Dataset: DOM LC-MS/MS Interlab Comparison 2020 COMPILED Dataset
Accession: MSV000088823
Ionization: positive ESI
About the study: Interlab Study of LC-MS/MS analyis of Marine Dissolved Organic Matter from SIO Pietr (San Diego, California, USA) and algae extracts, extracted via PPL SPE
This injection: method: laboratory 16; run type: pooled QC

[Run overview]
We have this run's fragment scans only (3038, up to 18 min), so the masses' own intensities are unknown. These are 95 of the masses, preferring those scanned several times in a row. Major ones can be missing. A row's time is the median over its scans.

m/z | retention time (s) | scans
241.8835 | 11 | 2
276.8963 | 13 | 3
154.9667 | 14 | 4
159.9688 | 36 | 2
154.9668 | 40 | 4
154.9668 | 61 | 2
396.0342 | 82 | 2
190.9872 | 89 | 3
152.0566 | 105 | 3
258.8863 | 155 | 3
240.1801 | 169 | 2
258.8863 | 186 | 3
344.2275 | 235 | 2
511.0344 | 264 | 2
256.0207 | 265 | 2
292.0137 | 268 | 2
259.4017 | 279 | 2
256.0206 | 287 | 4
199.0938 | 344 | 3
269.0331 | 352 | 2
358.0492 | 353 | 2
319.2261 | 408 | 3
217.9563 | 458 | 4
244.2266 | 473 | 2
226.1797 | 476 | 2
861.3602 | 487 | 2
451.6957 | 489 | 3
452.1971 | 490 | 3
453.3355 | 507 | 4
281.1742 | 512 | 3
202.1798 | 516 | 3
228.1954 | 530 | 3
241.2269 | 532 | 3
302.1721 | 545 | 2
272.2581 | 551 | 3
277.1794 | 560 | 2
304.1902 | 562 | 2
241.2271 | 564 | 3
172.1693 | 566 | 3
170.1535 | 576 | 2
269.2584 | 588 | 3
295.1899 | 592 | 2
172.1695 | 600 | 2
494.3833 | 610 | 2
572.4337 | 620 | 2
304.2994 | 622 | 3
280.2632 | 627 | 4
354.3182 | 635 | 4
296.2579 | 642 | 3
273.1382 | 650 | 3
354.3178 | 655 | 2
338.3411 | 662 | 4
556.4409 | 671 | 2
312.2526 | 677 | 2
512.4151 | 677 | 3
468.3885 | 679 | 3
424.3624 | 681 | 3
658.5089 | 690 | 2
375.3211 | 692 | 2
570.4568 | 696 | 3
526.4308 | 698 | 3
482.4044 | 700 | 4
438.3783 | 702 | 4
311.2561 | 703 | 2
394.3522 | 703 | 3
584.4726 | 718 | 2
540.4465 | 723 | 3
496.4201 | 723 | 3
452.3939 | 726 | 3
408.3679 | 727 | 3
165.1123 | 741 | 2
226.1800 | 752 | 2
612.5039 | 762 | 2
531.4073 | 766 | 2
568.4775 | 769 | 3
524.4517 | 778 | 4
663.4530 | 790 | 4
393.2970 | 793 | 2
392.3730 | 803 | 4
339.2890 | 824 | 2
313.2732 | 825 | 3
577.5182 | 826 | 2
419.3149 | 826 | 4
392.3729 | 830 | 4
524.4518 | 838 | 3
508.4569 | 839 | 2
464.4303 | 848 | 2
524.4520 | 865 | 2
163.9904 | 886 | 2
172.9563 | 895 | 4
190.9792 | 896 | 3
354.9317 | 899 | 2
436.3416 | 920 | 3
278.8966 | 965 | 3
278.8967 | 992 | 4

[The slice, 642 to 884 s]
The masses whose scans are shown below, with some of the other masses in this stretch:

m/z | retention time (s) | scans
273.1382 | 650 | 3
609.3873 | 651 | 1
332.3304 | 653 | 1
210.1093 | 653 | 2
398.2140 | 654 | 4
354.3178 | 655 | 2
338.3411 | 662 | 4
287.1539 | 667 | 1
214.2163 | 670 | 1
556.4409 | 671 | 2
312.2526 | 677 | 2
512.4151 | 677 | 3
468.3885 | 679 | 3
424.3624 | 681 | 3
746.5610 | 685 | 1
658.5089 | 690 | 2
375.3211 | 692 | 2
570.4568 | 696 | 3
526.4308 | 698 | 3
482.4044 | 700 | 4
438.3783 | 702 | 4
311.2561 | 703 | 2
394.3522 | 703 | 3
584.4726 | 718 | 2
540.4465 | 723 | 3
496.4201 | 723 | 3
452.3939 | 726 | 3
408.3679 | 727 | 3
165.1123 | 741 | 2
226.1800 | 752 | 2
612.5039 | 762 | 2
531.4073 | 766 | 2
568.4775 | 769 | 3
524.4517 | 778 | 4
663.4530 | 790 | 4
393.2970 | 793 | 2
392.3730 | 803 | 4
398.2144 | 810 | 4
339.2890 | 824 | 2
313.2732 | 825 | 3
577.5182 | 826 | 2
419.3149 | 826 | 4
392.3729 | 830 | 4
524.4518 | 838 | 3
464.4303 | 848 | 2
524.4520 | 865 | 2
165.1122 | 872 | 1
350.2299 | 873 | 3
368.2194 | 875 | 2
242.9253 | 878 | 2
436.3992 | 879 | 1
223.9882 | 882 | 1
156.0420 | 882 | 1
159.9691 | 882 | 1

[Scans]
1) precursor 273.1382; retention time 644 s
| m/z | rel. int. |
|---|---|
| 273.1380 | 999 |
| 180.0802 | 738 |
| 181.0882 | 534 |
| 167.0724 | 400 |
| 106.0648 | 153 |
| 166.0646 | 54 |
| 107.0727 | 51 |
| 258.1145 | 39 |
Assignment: Ion formula probably C19H17N2+. Confidence 0.66.
Structure candidates for C19H16N2 [M+H]+, most likely first:
N-methyl-N-phenylcarbazol-9-amine, CN(c1ccccc1)n1c2ccccc2c2ccccc21 (0.44)
none of these (0.56)

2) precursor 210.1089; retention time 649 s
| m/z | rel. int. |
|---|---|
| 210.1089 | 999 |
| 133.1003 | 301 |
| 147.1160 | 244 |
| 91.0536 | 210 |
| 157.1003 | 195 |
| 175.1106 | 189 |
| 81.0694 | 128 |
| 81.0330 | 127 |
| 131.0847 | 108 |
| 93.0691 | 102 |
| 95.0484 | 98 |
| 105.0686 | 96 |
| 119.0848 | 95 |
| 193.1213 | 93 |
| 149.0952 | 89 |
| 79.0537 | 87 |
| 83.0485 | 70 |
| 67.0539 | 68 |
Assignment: Not annotated.

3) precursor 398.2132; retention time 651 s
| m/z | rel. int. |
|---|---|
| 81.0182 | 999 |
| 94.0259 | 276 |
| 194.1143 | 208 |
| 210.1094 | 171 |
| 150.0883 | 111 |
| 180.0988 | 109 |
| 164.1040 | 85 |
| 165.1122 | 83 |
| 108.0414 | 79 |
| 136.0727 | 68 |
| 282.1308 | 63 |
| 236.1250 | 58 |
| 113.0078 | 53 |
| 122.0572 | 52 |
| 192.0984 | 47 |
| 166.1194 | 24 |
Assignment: Candidate ion formulas, none certain: C15H32N3O9+ 0.10.

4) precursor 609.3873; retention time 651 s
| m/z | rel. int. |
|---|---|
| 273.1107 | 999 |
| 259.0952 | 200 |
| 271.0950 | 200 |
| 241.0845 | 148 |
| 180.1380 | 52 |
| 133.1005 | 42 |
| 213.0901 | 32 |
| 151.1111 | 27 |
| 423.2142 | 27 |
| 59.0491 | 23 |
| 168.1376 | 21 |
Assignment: Tentatively COc1cc(CNC(=O)CCCCC=CC(C)C)cc(-c2cc(CNC(=O)CCCCC=CC(C)C)cc(OC)c2O)c1O or a related isomer (C36H52N2O6, [M+H]+). Confidence 0.52.
Structure candidates for C36H52N2O6 [M+H]+, most likely first:
COc1cc(CNC(=O)CCCCC=CC(C)C)cc(-c2cc(CNC(=O)CCCCC=CC(C)C)cc(OC)c2O)c1O (0.33)
COc1c(O)ccc(CNC(=O)CCCCC=CC(C)C)c1-c1c(CNC(=O)CCCCC=CC(C)C)ccc(O)c1OC (0.06)
COc1cc(CNC(=O)CCCCC=CC(C)C)cc(-c2c(CNC(=O)CCCCC=CC(C)C)ccc(O)c2OC)c1O (0.06)
COc1cc(CNC(=O)CCCCC=CC(C)C)ccc1Oc1cc(CNC(=O)CCCCC=CC(C)C)cc(OC)c1O (0.05)
none of these (0.50)

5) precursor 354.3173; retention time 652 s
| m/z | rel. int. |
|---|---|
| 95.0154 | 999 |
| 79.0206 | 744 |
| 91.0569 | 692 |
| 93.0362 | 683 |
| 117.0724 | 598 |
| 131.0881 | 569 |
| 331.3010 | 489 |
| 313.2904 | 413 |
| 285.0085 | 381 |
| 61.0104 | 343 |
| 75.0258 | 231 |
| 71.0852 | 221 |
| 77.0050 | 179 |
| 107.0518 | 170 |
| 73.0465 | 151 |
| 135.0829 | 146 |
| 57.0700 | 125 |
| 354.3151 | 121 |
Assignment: Not annotated.

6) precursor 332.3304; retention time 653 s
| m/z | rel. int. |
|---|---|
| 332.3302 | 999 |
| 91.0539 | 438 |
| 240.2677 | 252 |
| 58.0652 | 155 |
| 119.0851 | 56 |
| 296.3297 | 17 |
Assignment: Peaks explained: 240.2677 C16H34N+, 91.0539 C7H7+, 58.0652 C3H8N+. Ion formula C23H42N+; adduct and structure open. Confidence 1.00.

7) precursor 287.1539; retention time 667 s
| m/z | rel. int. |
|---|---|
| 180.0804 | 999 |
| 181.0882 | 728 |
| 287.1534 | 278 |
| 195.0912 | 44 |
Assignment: Fragments: 195.0912 C13H11N2+, 180.0804 C13H10N+. Likely formula C20H18N2 ([M+H]+, ion C20H19N2+). Confidence 0.72.

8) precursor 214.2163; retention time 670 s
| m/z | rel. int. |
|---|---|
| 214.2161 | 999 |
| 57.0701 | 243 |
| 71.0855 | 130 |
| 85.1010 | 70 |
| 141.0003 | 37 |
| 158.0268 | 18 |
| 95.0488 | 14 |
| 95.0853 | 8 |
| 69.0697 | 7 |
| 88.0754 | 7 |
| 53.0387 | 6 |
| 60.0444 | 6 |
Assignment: Ion formula C13H28NO+; adduct and structure open. Confidence 1.00.

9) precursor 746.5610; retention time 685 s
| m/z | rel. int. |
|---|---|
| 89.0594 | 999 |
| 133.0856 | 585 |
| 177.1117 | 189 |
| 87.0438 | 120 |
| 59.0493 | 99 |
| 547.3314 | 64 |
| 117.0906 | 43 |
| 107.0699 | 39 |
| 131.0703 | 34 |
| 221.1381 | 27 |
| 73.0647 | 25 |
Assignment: Fragment formulas: 133.0856 C6H13O3+, 89.0594 C4H9O2+. Ion formula probably C37H80NO13+. Confidence 0.66.
Structure candidates for C37H76O13 [M+NH4]+, most likely first:
CCCCCCCCCCCCCOCCOCCOCCOCCOCCOCCOCCOCCOCCOCCOCCOCCO (0.16)
CCCCCCCCCCCC(C)OCCOCCOCCOCCOCCOCCOCCOCCOCCOCCOCCOCCO (in silico) (0.06)
none of these (0.78)

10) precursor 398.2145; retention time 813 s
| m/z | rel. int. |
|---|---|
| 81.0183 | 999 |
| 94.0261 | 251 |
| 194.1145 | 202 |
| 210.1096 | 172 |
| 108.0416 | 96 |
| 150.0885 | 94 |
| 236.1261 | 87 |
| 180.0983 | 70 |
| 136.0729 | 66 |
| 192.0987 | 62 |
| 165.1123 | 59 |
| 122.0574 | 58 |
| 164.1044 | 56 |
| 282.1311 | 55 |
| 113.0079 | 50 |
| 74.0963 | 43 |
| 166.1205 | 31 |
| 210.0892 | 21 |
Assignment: Ion formula C18H33NNaO7+; adduct and structure open. This ion alone may not settle the call. Confidence 0.90.

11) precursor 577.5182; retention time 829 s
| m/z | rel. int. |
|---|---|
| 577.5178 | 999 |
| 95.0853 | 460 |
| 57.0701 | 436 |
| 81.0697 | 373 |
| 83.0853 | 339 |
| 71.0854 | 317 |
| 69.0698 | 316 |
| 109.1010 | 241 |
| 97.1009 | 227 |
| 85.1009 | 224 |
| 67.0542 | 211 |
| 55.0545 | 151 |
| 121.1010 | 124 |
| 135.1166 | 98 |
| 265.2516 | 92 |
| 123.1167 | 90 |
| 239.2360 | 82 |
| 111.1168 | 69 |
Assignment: Ion formula C37H69O4+; adduct and structure open. Confidence 1.00.

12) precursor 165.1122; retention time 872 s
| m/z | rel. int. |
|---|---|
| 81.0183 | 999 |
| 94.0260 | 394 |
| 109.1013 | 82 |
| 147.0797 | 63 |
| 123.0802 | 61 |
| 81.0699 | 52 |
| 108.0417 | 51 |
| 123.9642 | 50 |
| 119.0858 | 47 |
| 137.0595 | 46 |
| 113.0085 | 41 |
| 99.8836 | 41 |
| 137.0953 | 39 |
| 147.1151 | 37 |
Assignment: Candidate ion formulas, none certain: C7H17O4+ 0.54. Top candidate: [M+H]+ of C7H16O4.

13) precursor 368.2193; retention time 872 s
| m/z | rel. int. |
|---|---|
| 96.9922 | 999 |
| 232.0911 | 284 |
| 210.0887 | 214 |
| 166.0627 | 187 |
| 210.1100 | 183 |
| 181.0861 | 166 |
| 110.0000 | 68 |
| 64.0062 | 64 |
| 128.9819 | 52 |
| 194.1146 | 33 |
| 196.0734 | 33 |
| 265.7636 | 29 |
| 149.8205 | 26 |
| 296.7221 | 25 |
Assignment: Candidate ion formulas, none certain: C16H35NO6P+ 0.15.

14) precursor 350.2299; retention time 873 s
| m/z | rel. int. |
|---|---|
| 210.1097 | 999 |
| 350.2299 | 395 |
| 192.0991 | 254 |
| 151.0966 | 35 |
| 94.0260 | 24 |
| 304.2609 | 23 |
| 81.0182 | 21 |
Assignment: Assigned product ions: 210.1097 C9H17NNaO3+, 192.0991 C9H15NNaO2+. Likely formula C18H33NO4 ([M+Na]+, ion C18H33NNaO4+). Confidence 0.77.

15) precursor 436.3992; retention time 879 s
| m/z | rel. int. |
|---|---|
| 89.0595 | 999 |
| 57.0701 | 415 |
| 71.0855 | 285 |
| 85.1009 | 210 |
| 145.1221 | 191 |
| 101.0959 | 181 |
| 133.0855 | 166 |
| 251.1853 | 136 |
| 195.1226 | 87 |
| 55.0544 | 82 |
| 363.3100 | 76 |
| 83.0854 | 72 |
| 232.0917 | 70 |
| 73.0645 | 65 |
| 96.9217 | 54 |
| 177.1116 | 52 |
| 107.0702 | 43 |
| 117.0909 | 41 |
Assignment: Fragments: 145.1221 C8H17O2+, 85.1009 C6H13+, 71.0855 C5H11+, 57.0701 C4H9+. Tentatively 1-[2-[2-[2-(2-butoxyethoxy)ethoxy]ethoxy]ethoxy]dodecane, CCCCCCCCCCCCOCCOCCOCCOCCOCCCC or a related isomer (C24H50O5, [M+NH4]+). Confidence 0.66.

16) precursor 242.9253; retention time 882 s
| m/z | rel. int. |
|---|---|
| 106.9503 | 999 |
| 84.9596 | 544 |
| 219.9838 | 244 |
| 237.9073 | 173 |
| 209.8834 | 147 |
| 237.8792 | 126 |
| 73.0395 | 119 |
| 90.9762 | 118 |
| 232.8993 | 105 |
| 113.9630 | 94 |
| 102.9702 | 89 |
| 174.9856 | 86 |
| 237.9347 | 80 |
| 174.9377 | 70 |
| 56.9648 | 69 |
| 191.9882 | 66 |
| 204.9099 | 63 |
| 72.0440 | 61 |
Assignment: Reads as inorganic or metal-containing ion. Confidence 0.80.

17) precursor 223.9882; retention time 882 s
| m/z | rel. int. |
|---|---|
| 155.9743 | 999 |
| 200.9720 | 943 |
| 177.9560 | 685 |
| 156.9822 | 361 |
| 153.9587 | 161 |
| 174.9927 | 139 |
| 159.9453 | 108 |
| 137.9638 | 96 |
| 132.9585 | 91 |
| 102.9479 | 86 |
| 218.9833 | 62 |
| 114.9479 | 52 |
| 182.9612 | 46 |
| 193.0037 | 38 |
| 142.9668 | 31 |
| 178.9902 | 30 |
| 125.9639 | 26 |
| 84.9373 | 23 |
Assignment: Reads as inorganic or metal-containing ion. Confidence 0.80.

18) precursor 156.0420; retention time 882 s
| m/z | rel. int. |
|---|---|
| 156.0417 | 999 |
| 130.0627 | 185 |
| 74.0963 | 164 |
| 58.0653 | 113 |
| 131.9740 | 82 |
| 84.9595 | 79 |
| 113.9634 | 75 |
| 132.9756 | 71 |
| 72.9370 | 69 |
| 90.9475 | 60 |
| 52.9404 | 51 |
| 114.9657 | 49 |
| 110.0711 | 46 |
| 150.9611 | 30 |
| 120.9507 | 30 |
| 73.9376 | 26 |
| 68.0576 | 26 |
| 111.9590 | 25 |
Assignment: Reads as inorganic or metal-containing ion. This scan alone may not settle the call. Confidence 0.78.

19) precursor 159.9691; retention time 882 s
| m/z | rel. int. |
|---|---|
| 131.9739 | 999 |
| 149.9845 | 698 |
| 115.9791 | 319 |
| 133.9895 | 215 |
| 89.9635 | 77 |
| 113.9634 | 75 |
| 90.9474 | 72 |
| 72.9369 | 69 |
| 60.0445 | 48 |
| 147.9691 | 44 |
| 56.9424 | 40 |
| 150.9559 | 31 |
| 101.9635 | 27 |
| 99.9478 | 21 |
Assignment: Reads as inorganic or metal-containing ion. Confidence 0.80.

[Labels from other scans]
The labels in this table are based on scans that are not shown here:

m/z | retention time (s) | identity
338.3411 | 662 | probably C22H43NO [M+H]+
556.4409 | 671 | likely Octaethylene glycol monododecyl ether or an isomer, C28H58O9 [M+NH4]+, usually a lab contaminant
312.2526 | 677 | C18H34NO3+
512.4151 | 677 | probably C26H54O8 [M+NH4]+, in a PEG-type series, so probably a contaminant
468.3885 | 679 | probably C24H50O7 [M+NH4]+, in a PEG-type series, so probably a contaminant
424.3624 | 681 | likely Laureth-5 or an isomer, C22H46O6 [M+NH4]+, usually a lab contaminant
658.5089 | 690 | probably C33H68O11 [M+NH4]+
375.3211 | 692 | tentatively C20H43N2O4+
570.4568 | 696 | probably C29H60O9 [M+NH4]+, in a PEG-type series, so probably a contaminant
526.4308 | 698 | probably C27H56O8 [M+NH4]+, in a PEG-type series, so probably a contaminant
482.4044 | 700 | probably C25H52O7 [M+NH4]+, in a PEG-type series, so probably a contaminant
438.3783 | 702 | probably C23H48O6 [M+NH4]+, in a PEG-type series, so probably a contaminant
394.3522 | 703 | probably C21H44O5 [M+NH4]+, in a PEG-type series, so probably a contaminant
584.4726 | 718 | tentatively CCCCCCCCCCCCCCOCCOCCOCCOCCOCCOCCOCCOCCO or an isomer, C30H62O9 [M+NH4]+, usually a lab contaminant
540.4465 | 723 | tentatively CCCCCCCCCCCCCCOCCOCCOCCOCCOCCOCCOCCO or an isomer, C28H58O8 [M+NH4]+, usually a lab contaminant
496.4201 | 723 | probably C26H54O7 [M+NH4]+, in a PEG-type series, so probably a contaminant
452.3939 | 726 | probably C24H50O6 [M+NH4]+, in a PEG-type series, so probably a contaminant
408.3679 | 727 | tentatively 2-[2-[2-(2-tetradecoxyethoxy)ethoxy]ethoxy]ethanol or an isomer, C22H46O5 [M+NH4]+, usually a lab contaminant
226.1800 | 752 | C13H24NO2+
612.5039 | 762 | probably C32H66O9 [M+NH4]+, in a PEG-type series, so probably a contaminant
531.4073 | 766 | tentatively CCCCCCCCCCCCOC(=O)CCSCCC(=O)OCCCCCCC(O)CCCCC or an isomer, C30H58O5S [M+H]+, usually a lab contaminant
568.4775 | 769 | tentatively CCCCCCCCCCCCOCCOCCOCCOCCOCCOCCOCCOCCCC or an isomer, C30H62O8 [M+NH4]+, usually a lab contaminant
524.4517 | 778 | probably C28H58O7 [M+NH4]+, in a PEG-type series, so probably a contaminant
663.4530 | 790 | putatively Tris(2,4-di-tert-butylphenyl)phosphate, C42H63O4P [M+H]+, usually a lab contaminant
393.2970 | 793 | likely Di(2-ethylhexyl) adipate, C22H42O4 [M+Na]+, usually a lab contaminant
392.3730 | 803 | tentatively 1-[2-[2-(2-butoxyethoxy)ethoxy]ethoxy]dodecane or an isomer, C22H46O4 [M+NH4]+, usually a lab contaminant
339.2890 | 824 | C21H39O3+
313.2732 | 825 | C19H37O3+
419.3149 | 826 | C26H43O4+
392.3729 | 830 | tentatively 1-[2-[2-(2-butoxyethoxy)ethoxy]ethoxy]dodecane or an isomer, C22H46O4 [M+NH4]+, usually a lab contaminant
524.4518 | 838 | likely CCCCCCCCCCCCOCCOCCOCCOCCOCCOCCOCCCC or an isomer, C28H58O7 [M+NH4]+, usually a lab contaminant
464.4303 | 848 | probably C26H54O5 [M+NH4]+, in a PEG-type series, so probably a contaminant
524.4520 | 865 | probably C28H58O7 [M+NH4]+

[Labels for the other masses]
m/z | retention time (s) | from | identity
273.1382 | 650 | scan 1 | tentatively C19H17N2+
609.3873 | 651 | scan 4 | tentatively COc1cc(CNC(=O)CCCCC=CC(C)C)cc(-c2cc(CNC(=O)CCCCC=CC(C)C)cc(OC)c2O)c1O or an isomer, C36H52N2O6 [M+H]+
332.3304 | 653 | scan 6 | C23H42N+
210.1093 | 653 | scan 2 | unassigned
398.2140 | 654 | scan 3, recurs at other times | unassigned (perhaps background, or a peak's tail)
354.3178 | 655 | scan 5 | unassigned
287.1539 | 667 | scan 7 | probably C20H18N2 [M+H]+
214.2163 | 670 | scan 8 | C13H28NO+
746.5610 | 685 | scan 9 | tentatively C37H80NO13+
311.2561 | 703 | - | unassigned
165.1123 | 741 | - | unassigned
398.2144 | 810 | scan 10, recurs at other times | probably C18H33NNaO7+ (perhaps background, or a peak's tail)
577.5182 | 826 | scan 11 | C37H69O4+
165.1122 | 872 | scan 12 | unassigned
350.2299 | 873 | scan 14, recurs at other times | probably C18H33NO4 [M+Na]+ (perhaps background, or a peak's tail)
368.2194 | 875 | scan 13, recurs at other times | unassigned (perhaps background, or a peak's tail)
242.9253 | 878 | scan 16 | probably an inorganic or metal-containing ion
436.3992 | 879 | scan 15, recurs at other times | tentatively 1-[2-[2-[2-(2-butoxyethoxy)ethoxy]ethoxy]ethoxy]dodecane or an isomer, C24H50O5 [M+NH4]+, usually a lab contaminant (perhaps background, or a peak's tail)
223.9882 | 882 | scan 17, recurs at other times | probably an inorganic or metal-containing ion (perhaps background, or a peak's tail)
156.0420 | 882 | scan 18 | probably an inorganic or metal-containing ion
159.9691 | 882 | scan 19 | probably an inorganic or metal-containing ion